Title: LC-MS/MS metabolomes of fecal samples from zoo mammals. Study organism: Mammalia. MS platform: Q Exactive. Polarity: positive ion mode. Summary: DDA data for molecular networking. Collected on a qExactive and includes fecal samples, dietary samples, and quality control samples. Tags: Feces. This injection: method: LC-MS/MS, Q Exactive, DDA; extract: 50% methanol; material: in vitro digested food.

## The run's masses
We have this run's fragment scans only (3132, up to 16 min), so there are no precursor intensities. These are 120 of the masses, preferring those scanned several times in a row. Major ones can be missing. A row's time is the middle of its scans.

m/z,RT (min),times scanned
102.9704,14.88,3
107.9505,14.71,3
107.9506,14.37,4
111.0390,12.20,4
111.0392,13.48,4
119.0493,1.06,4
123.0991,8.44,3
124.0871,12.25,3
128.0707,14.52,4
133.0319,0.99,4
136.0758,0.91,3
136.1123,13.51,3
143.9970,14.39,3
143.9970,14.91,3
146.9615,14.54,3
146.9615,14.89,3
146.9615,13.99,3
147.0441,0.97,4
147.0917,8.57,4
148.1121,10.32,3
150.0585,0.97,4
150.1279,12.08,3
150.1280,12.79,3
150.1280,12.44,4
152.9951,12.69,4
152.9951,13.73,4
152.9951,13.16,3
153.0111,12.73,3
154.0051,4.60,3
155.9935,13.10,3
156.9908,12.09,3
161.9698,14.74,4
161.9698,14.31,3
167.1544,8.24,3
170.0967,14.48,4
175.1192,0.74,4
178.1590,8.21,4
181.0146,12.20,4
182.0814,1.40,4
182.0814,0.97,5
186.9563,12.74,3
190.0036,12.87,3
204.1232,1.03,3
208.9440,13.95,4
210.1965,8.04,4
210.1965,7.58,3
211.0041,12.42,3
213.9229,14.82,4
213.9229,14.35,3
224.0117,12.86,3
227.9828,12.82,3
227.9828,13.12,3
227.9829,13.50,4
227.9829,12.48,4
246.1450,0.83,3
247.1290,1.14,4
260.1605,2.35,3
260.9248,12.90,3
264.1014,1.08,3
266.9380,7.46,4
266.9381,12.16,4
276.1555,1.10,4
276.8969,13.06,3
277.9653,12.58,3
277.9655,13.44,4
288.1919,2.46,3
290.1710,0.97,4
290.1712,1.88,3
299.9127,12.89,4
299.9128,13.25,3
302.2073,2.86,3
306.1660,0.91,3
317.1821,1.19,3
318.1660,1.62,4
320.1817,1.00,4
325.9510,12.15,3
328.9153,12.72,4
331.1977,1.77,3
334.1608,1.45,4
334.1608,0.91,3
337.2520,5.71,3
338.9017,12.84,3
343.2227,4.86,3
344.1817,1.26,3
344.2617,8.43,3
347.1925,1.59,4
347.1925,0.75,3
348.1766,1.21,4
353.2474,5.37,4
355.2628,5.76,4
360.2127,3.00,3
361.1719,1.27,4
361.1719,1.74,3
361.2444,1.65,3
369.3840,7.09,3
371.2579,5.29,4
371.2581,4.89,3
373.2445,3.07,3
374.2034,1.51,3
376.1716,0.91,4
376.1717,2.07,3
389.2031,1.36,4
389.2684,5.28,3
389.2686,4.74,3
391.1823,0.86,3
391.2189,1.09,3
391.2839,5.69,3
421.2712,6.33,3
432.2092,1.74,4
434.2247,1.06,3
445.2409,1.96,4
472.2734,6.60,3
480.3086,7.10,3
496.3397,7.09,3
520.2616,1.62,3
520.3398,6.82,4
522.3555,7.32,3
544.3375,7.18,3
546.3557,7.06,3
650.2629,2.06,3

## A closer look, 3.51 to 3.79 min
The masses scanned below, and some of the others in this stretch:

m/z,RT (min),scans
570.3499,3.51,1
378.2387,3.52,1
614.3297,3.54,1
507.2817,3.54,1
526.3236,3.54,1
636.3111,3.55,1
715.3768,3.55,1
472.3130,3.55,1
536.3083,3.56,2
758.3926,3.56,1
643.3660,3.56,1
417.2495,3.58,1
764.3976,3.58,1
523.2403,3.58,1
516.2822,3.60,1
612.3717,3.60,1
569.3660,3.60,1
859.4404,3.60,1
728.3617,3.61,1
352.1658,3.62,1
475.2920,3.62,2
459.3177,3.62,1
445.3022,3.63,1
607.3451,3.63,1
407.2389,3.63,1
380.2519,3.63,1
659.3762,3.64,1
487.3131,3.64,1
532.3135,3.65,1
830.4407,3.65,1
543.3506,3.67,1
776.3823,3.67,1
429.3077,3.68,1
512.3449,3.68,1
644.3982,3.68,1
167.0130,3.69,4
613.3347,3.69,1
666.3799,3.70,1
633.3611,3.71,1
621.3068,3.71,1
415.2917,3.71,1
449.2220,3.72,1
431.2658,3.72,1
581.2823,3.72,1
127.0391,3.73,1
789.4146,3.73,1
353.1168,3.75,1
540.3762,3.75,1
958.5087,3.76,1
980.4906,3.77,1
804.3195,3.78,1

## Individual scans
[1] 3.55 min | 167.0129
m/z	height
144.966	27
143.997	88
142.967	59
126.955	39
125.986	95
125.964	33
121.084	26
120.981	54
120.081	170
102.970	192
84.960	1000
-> Probably not a sample metabolite as such: calcium adduct ion, CaC5H7N2O2+.

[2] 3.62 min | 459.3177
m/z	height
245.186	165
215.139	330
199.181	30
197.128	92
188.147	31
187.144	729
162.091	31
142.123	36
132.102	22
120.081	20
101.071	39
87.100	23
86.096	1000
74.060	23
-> Ion formula C22H43N4O6+; adduct and structure open.
Peak assignments:
- m/z 86.096 C5H12N+
- m/z 187.144 C9H19N2O2+
- m/z 197.128 C10H17N2O2+
- m/z 215.139 C10H19N2O3+
- m/z 245.186 C12H25N2O3+

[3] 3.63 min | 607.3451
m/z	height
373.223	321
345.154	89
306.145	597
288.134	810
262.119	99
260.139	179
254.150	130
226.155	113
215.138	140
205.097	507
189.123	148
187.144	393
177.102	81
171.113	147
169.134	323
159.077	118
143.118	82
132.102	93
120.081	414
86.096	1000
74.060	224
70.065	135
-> Ion C29H47N6O8+, likely [M+H]+ of C29H46N6O8; structure open. Class: Polypeptides.
Peak assignments:
- m/z 70.065 C4H8N+
- m/z 74.060 C3H8NO+
- m/z 86.096 C5H12N+
- m/z 120.081 C8H10N+
- m/z 132.102 C6H14NO2+
- m/z 143.118 C7H15N2O+
- m/z 159.077 C6H11N2O3+
- m/z 169.134 C9H17N2O+
- m/z 171.113 C8H15N2O2+
- m/z 177.102 C10H13N2O+
- m/z 187.144 C9H19N2O2+
- m/z 189.123 C8H17N2O3+
- m/z 205.097 C11H13N2O2+
- m/z 215.138 C10H19N2O3+
- m/z 226.155 C11H20N3O2+
- m/z 254.150 C12H20N3O3+
- m/z 260.139 C14H18N3O2+
- m/z 262.119 C13H16N3O3+
- m/z 288.134 C15H18N3O3+
- m/z 306.145 C15H20N3O4+
- m/z 345.154 C16H25O8+

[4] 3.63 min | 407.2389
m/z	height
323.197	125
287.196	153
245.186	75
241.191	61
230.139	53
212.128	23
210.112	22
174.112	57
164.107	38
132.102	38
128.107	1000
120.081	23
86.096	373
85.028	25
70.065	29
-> Tentative formulas, best first: C18H35N2O8+ 0.73. Under C18H35N2O8+: peaks explained: 323.197 C17H27N2O4+, 287.196 C14H27N2O4+, 245.186 C12H25N2O3+, 241.191 C13H25N2O2+, 230.139 C11H20NO4+, 174.112 C8H16NO3+, 128.107 C7H14NO+, 86.096 C5H12N+.

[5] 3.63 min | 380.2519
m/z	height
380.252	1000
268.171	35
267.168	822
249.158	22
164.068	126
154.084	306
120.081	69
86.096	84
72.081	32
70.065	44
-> Ion C18H35N3NaO4+, likely [M+Na]+ of C18H35N3O4; structure open.
Peak assignments:
- m/z 70.065 C4H8N+
- m/z 86.096 C5H12N+
- m/z 120.081 C8H10N+
- m/z 154.084 C6H13NNaO2+
- m/z 164.068 C7H11NNaO2+
- m/z 267.168 C12H24N2NaO3+
- m/z 380.252 C18H35N3NaO4+ (precursor)

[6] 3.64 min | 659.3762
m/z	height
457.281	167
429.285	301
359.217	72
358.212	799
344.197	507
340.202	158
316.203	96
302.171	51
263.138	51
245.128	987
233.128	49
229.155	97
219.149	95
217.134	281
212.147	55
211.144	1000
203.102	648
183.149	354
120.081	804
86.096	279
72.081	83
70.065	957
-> Ion C33H51N6O8+, likely [M+H]+ of C33H50N6O8; structure open.
Structure candidates for C33H50N6O8 [M+H]+, most likely first:
- CC(C)CC(NC(=O)C1CCCN1C(=O)C(N)Cc1ccccc1)C(=O)NC(C(=O)N1CCCC1C(=O)NC(CO)C(=O)O)C(C)C (in silico), p=13%
- CCC(C)C(NC(=O)C1CCCN1)C(=O)NC(Cc1ccccc1)C(=O)N1CCCC1C(=O)NC(CO)C(=O)NC(C(=O)O)C(C)C (in silico), p=3%
- none of these, p=84%
Peak assignments:
- m/z 70.065 C4H8N+
- m/z 72.081 C4H10N+
- m/z 86.096 C5H12N+
- m/z 120.081 C8H10N+
- m/z 183.149 C10H19N2O+
- m/z 203.102 C8H15N2O4+
- m/z 211.144 C11H19N2O2+
- m/z 217.134 C13H17N2O+
- m/z 219.149 C13H19N2O+
- m/z 229.155 C11H21N2O3+
- m/z 245.128 C14H17N2O2+
- m/z 263.138 C14H19N2O3+
- m/z 302.171 C13H24N3O5+
- m/z 316.203 C18H26N3O2+
- m/z 340.202 C20H26N3O2+
- m/z 344.197 C19H26N3O3+
- m/z 358.212 C20H28N3O3+
- m/z 457.281 C25H37N4O4+

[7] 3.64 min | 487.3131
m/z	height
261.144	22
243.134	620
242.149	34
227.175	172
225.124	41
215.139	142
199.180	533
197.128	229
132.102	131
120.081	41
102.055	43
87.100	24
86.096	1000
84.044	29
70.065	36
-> Ion formula C23H43N4O7+; adduct and structure open.
Peak assignments:
- m/z 86.096 C5H12N+
- m/z 102.055 C4H8NO2+
- m/z 120.081 C8H10N+
- m/z 132.102 C6H14NO2+
- m/z 197.128 C10H17N2O2+
- m/z 199.180 C11H23N2O+
- m/z 215.139 C10H19N2O3+
- m/z 225.124 C11H17N2O3+
- m/z 227.175 C12H23N2O2+
- m/z 243.134 C11H19N2O4+

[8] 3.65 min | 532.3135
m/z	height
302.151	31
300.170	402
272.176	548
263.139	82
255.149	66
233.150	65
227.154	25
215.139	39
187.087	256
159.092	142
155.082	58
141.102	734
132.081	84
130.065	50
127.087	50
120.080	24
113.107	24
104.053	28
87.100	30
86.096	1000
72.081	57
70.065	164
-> Ion C27H42N5O6+, likely [M+H]+ of C27H41N5O6; structure open. Class: Polypeptides.
Structure candidates for C27H41N5O6 [M+H]+, most likely first:
- CC(C)CC(N)C(=O)NC(Cc1c[nH]c2ccccc12)C(=O)NC(C(=O)NC(CC(C)C)C(=O)O)C(C)O, p=6%
- CCC(C)C(NC(=O)C(Cc1c[nH]c2ccccc12)NC(=O)C(N)CC(C)C)C(=O)NC(C(=O)O)C(C)O (in silico), p=4%
- none of these, p=90%
Peak assignments:
- m/z 70.065 C4H8N+
- m/z 72.081 C4H10N+
- m/z 86.096 C5H12N+
- m/z 127.087 C6H11N2O+
- m/z 130.065 C9H8N+
- m/z 132.081 C9H10N+
- m/z 141.102 C7H13N2O+
- m/z 155.082 C7H11N2O2+
- m/z 159.092 C10H11N2+
- m/z 187.087 C11H11N2O+
- m/z 233.150 C10H21N2O4+
- m/z 255.149 C16H19N2O+
- m/z 263.139 C14H19N2O3+
- m/z 272.176 C16H22N3O+
- m/z 300.170 C17H22N3O2+

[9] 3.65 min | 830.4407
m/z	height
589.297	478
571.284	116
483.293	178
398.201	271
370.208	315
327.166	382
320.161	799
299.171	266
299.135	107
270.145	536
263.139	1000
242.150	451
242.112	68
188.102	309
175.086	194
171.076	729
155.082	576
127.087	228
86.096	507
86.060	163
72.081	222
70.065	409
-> Ion C39H60N9O11+, likely [M+H]+ of C39H59N9O11; structure open.
Peak assignments:
- m/z 70.065 C4H8N+
- m/z 72.081 C4H10N+
- m/z 86.060 C4H8NO+
- m/z 86.096 C5H12N+
- m/z 127.087 C6H11N2O+
- m/z 155.082 C7H11N2O2+
- m/z 171.076 C7H11N2O3+
- m/z 175.086 C10H11N2O+
- m/z 188.102 C7H14N3O3+
- m/z 242.150 C11H20N3O3+
- m/z 263.139 C14H19N2O3+
- m/z 270.145 C12H20N3O4+
- m/z 299.171 C13H23N4O4+
- m/z 320.161 C16H22N3O4+
- m/z 398.201 C16H32NO10+
- m/z 571.284 C23H39N8O9+
- m/z 589.297 C28H41N6O8+

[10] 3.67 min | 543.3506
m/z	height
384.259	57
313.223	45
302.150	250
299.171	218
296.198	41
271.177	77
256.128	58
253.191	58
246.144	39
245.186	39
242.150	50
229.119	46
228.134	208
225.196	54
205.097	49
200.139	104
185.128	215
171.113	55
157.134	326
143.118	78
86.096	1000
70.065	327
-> Tentative composition C25H47N6O7+.
Peak assignments:
- m/z 70.065 C4H8N+
- m/z 86.096 C5H12N+
- m/z 143.118 C7H15N2O+
- m/z 157.134 C8H17N2O+
- m/z 171.113 C8H15N2O2+
- m/z 185.128 C9H17N2O2+
- m/z 200.139 C9H18N3O2+
- m/z 205.097 C11H13N2O2+
- m/z 225.196 C13H25N2O+
- m/z 228.134 C10H18N3O3+
- m/z 242.150 C11H20N3O3+
- m/z 253.191 C14H25N2O2+
- m/z 256.128 C11H18N3O4+
- m/z 271.177 C12H23N4O3+
- m/z 296.198 C15H26N3O3+
- m/z 299.171 C13H23N4O4+
- m/z 313.223 C15H29N4O3+
- m/z 384.259 C18H34N5O4+

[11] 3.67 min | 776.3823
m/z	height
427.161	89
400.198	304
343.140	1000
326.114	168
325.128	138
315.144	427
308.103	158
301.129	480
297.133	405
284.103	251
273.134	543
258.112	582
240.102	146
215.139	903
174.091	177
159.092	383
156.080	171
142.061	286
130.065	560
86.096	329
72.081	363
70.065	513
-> Tentative composition C36H54N7O12+.
Peak assignments:
- m/z 70.065 C4H8N+
- m/z 72.081 C4H10N+
- m/z 86.096 C5H12N+
- m/z 130.065 C9H8N+
- m/z 142.061 C5H8N3O2+
- m/z 156.080 C11H10N+
- m/z 159.092 C10H11N2+
- m/z 174.091 C11H12NO+
- m/z 215.139 C10H19N2O3+
- m/z 240.102 C15H14NO2+
- m/z 258.112 C15H16NO3+
- m/z 284.103 C15H14N3O3+
- m/z 297.133 C15H21O6+
- m/z 308.103 C17H14N3O3+
- m/z 325.128 C16H21O7+
- m/z 343.140 C17H19N4O4+
- m/z 400.198 C20H26N5O4+
- m/z 427.161 C21H23N4O6+

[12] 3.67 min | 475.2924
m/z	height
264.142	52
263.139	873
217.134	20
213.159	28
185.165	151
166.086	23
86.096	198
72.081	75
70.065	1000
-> Tentative composition C25H39N4O5+. A better scan would help confirm this.
Structure candidates for C25H38N4O5 [M+H]+, most likely first:
- CCC(C)C(NC(=O)C1CCCN1C(=O)C(Cc1ccccc1)NC(=O)C(N)C(C)C)C(=O)O (in silico), p=7%
- CC(C)CC(NC(=O)C1CCCN1C(=O)C(Cc1ccccc1)NC(=O)C(N)C(C)C)C(=O)O (in silico), p=3%
- none of these, p=90%
Peak assignments:
- m/z 70.065 C4H8N+
- m/z 72.081 C4H10N+
- m/z 86.096 C5H12N+
- m/z 185.165 C10H21N2O+
- m/z 263.139 C14H19N2O3+

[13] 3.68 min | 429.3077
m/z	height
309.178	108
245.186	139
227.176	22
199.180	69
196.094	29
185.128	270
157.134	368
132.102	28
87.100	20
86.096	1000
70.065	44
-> Ion C21H41N4O5+, likely [M+H]+ of C21H40N4O5; structure open.
Peak assignments:
- m/z 70.065 C4H8N+
- m/z 86.096 C5H12N+
- m/z 157.134 C8H17N2O+
- m/z 185.128 C9H17N2O2+
- m/z 199.180 C11H23N2O+
- m/z 245.186 C12H25N2O3+

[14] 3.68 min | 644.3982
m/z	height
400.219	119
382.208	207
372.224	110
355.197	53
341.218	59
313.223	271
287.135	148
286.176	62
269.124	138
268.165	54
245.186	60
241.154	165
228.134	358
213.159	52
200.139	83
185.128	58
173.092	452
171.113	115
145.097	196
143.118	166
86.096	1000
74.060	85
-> Tentative composition C29H54N7O9+.
Peak assignments:
- m/z 74.060 C3H8NO+
- m/z 86.096 C5H12N+
- m/z 143.118 C7H15N2O+
- m/z 145.097 C6H13N2O2+
- m/z 171.113 C8H15N2O2+
- m/z 173.092 C7H13N2O3+
- m/z 185.128 C9H17N2O2+
- m/z 200.139 C9H18N3O2+
- m/z 213.159 C11H21N2O2+
- m/z 228.134 C10H18N3O3+
- m/z 241.154 C12H21N2O3+
- m/z 245.186 C12H25N2O3+
- m/z 268.165 C13H22N3O3+
- m/z 269.124 C11H17N4O4+
- m/z 286.176 C13H24N3O4+
- m/z 313.223 C15H29N4O3+
- m/z 400.219 C17H30N5O6+

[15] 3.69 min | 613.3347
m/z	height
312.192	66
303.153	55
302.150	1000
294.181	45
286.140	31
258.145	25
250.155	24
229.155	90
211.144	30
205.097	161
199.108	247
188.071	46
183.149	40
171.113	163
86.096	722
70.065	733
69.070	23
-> Ion formula C31H45N6O7+; adduct and structure open.
Peak assignments:
- m/z 70.065 C4H8N+
- m/z 86.096 C5H12N+
- m/z 171.113 C8H15N2O2+
- m/z 188.071 C11H10NO2+
- m/z 199.108 C9H15N2O3+
- m/z 205.097 C11H13N2O2+
- m/z 229.155 C11H21N2O3+
- m/z 294.181 C15H24N3O3+
- m/z 302.150 C16H20N3O3+
- m/z 312.192 C15H26N3O4+

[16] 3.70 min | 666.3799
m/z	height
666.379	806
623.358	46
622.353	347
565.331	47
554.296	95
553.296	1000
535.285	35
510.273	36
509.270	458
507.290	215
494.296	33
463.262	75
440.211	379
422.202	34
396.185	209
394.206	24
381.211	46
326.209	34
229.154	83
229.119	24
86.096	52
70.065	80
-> Tentative composition C29H53N7NaO9+.
Peak assignments:
- m/z 70.065 C4H8N+
- m/z 86.096 C5H12N+
- m/z 229.154 C11H21N2O3+
- m/z 396.185 C15H27N5NaO6+
- m/z 463.262 C19H40N2NaO9+
- m/z 507.290 C22H40N6NaO6+
- m/z 509.270 C21H38N6NaO7+
- m/z 553.296 C23H42N6NaO8+
- m/z 565.331 C25H46N6NaO7+
- m/z 622.353 C27H49N7NaO8+ loss of C2H4O
- m/z 666.379 C29H53N7NaO9+ (precursor)

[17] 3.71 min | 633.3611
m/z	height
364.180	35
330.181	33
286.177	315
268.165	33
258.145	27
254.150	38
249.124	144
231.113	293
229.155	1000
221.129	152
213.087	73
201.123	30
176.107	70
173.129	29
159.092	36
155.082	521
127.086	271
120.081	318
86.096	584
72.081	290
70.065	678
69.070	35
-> Tentative composition C31H49N6O8+.
Peak assignments:
- m/z 70.065 C4H8N+
- m/z 72.081 C4H10N+
- m/z 86.096 C5H12N+
- m/z 120.081 C8H10N+
- m/z 127.086 C6H11N2O+
- m/z 155.082 C7H11N2O2+
- m/z 176.107 C11H14NO+
- m/z 213.087 C9H13N2O4+
- m/z 221.129 C12H17N2O2+
- m/z 229.155 C11H21N2O3+
- m/z 231.113 C13H15N2O2+
- m/z 249.124 C13H17N2O3+
- m/z 286.177 C13H24N3O4+

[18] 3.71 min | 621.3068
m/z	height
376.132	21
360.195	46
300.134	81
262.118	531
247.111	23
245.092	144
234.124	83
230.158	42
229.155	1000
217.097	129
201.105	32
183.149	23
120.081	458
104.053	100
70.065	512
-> Ion C29H45N6O7S+, likely [M+H]+ of C29H44N6O7S; structure open.
Structure candidates for C29H44N6O7S [M+H]+, most likely first:
- CSCCC(NC(=O)C(CC(N)=O)NC(=O)C(N)Cc1ccccc1)C(=O)N1CCCC1C(=O)NC(CC(C)C)C(=O)O (in silico), p=7%
- CCC(C)C(NC(=O)C1CCCN1C(=O)C(CCSC)NC(=O)C(CC(N)=O)NC(=O)C(N)Cc1ccccc1)C(=O)O (in silico), p=3%
- none of these, p=90%
Peak assignments:
- m/z 70.065 C4H8N+
- m/z 104.053 C4H10NS+
- m/z 120.081 C8H10N+
- m/z 217.097 C12H13N2O2+
- m/z 229.155 C11H21N2O3+
- m/z 234.124 C12H16N3O2+
- m/z 262.118 C13H16N3O3+

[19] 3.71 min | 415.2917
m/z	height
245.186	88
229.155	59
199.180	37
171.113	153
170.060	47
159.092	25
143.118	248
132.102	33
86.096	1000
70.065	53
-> Tentatively CC(C)CC(NC(=O)C(CC(C)C)NC(=O)C(NC(=O)C(C)N)C(C)C)C(=O)O or a related isomer (C20H38N4O5, [M+H]+). Class: Polypeptides.
Peak assignments:
- m/z 70.065 C4H8N+
- m/z 86.096 C5H12N+
- m/z 143.118 C7H15N2O+
- m/z 170.060 C11H8NO+
- m/z 171.113 C8H15N2O2+
- m/z 229.155 C11H21N2O3+
- m/z 245.186 C12H25N2O3+

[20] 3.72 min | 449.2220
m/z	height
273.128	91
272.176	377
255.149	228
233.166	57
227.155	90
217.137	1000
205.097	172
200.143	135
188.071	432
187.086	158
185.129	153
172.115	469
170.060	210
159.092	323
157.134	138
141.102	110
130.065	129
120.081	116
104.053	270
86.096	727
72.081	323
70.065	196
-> Tentatively CSCCC(N)C(=O)NC(CC(C)C)C(=O)NC(Cc1c[nH]c2ccccc12)C(=O)O or a related isomer (C22H32N4O4S, [M+H]+).
Peak assignments:
- m/z 70.065 C4H8N+
- m/z 72.081 C4H10N+
- m/z 86.096 C5H12N+
- m/z 104.053 C4H10NS+
- m/z 120.081 C8H10N+
- m/z 130.065 C9H8N+
- m/z 141.102 C7H13N2O+
- m/z 157.134 C8H17N2O+
- m/z 159.092 C10H11N2+
- m/z 172.115 C9H18NS+
- m/z 185.129 C9H17N2O2+
- m/z 187.086 C11H11N2O+
- m/z 188.071 C11H10NO2+
- m/z 200.143 C14H18N+
- m/z 205.097 C11H13N2O2+
- m/z 217.137 C10H21N2OS+
- m/z 227.155 C15H19N2+
- m/z 233.166 C14H21N2O+
- m/z 272.176 C16H22N3O+
- m/z 273.128 C20H17O+

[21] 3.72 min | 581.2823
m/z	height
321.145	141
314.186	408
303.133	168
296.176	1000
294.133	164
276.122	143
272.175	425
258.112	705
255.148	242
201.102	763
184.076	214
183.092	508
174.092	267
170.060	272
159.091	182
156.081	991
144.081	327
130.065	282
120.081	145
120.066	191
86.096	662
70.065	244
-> Small ions: 159.091 C10H11N2+, 156.081 C11H10N+, 144.081 C10H10N+, 130.065 C9H8N+, 120.081 C8H10N+, 86.096 C5H12N+, 70.065 C4H8N+. Commonly read as 159.091 (tryptophan immonium), 130.065 (indole methylene), 70.065 (proline immonium), though other structures fit.

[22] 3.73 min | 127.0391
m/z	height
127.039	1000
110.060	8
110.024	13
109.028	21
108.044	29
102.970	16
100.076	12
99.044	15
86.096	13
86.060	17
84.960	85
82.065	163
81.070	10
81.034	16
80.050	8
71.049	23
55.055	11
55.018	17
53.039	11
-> Ion formula C6H7O3+; adduct and structure open.

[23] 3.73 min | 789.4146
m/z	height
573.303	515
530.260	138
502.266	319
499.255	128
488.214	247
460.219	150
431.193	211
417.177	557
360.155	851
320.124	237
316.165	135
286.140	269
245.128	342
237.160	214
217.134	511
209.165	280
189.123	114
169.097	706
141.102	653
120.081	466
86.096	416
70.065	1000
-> Tentative composition C37H57N8O11+.
Peak assignments:
- m/z 70.065 C4H8N+
- m/z 86.096 C5H12N+
- m/z 120.081 C8H10N+
- m/z 141.102 C7H13N2O+
- m/z 169.097 C8H13N2O2+
- m/z 189.123 C8H17N2O3+
- m/z 209.165 C12H21N2O+
- m/z 217.134 C13H17N2O+
- m/z 237.160 C13H21N2O2+
- m/z 245.128 C14H17N2O2+
- m/z 286.140 C12H20N3O5+
- m/z 316.165 C17H22N3O3+
- m/z 320.124 C15H18N3O5+
- m/z 360.155 C18H22N3O5+
- m/z 460.219 C22H30N5O6+

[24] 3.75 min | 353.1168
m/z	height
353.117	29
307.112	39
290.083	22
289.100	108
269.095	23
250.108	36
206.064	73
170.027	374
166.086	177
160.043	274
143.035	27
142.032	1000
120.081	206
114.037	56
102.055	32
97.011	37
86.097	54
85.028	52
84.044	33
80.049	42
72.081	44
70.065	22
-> Ion formula C16H21N2O5S+; adduct and structure open. Class: Carboxylic acids and derivatives.
Structure candidates for C16H22N2O6S [M+H-H2O]+, most likely first:
- O=C(O)CCC(O)NC(CS)C(=O)NC(Cc1ccccc1)C(=O)O (in silico), p=13%
- none of these, p=87%
Peak assignments:
- m/z 72.081 C4H10N+
- m/z 80.049 C5H6N+
- m/z 85.028 C4H5O2+
- m/z 86.097 C5H12N+
- m/z 114.037 C5H8NS+
- m/z 120.081 C8H10N+
- m/z 142.032 C6H8NOS+
- m/z 160.043 C6H10NO2S+
- m/z 166.086 C9H12NO2+
- m/z 170.027 C7H8NO2S+
- m/z 206.064 C11H12NOS+
- m/z 289.100 C15H17N2O2S+ loss of CH2O2 + H2O
- m/z 353.117 C16H21N2O5S+ (precursor)

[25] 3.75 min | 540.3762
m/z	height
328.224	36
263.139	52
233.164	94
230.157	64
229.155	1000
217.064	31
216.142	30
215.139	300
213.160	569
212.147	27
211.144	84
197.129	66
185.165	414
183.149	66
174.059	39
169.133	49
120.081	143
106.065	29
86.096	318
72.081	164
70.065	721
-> Ion C27H50N5O6+, likely [M+H]+ of C27H49N5O6; structure open.
Peak assignments:
- m/z 70.065 C4H8N+
- m/z 72.081 C4H10N+
- m/z 86.096 C5H12N+
- m/z 120.081 C8H10N+
- m/z 169.133 C9H17N2O+
- m/z 183.149 C10H19N2O+
- m/z 185.165 C10H21N2O+
- m/z 197.129 C10H17N2O2+
- m/z 211.144 C11H19N2O2+
- m/z 213.160 C11H21N2O2+
- m/z 215.139 C10H19N2O3+
- m/z 229.155 C11H21N2O3+
- m/z 233.164 C14H21N2O+
- m/z 263.139 C14H19N2O3+

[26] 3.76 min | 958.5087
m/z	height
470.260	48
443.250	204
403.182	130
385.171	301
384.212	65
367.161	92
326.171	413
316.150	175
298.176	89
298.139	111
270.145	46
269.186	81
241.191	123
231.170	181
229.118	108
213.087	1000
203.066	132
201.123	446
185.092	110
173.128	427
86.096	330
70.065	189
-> Tentative composition C42H72N9O16+.
Peak assignments:
- m/z 70.065 C4H8N+
- m/z 86.096 C5H12N+
- m/z 173.128 C8H17N2O2+
- m/z 185.092 C8H13N2O3+
- m/z 201.123 C9H17N2O3+
- m/z 203.066 C7H11N2O5+
- m/z 213.087 C9H13N2O4+
- m/z 229.118 C10H17N2O4+
- m/z 231.170 C11H23N2O3+
- m/z 241.191 C13H25N2O2+
- m/z 269.186 C14H25N2O3+
- m/z 270.145 C12H20N3O4+
- m/z 298.139 C13H20N3O5+
- m/z 298.176 C14H24N3O4+
- m/z 316.150 C13H22N3O6+
- m/z 326.171 C15H24N3O5+
- m/z 384.212 C18H30N3O6+

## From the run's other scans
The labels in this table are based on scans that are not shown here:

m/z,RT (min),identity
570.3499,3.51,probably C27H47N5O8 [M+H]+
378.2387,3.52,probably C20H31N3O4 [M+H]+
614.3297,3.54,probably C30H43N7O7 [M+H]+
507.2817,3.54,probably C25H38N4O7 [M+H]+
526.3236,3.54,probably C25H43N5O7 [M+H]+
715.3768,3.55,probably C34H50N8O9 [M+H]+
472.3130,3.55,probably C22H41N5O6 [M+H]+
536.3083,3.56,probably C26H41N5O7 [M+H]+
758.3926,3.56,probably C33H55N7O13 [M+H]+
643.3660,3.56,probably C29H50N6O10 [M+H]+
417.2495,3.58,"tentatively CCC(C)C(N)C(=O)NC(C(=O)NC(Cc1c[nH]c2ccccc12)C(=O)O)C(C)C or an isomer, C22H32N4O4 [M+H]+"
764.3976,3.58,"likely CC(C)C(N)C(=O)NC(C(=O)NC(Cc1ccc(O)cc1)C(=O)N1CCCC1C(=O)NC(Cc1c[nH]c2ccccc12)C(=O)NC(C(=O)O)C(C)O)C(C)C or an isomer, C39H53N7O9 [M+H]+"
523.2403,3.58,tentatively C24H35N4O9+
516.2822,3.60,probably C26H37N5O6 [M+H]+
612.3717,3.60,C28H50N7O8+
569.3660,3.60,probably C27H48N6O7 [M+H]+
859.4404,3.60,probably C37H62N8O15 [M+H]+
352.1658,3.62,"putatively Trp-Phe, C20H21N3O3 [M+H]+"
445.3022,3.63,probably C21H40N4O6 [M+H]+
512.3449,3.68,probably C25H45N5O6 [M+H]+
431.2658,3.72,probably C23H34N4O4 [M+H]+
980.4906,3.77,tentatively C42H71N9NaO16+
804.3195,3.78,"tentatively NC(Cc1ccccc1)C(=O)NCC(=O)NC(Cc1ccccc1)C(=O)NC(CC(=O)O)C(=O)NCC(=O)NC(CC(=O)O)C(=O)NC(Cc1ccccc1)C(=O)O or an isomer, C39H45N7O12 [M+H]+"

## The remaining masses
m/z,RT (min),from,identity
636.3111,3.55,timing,probably [M+Na]+ of the molecule that gives 614.3297 (C30H43N7O7)
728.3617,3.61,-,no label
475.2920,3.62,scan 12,tentatively C25H39N4O5+
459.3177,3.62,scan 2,C22H43N4O6+
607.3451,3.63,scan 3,probably C29H46N6O8 [M+H]+
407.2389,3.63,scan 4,no label
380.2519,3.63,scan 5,probably C18H35N3O4 [M+Na]+
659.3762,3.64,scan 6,probably C33H50N6O8 [M+H]+
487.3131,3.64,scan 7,C23H43N4O7+
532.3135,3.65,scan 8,probably C27H41N5O6 [M+H]+
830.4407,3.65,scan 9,probably C39H59N9O11 [M+H]+
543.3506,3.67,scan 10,tentatively C25H47N6O7+
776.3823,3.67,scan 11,tentatively C36H54N7O12+
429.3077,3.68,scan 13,probably C21H40N4O5 [M+H]+
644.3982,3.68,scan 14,tentatively C29H54N7O9+
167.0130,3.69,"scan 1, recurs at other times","probably a calcium adduct ion (perhaps background, or a peak's tail)"
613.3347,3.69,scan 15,C31H45N6O7+
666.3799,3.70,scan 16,tentatively C29H53N7NaO9+
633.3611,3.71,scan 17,tentatively C31H49N6O8+
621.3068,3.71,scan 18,probably C29H44N6O7S [M+H]+
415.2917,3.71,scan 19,"tentatively CC(C)CC(NC(=O)C(CC(C)C)NC(=O)C(NC(=O)C(C)N)C(C)C)C(=O)O or an isomer, C20H38N4O5 [M+H]+"
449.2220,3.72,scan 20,"tentatively CSCCC(N)C(=O)NC(CC(C)C)C(=O)NC(Cc1c[nH]c2ccccc12)C(=O)O or an isomer, C22H32N4O4S [M+H]+"
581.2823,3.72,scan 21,no label
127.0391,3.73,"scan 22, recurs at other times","probably C6H7O3+ (perhaps background, or a peak's tail)"
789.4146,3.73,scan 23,tentatively C37H57N8O11+
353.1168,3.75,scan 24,C16H21N2O5S+
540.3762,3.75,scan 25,probably C27H49N5O6 [M+H]+
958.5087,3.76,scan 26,tentatively C42H72N9O16+

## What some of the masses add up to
- At 3.54 min, 2 masses probably come from one molecule, C30H43N7O7: 614.3297 [M+H]+ and 636.3111 [M+Na]+.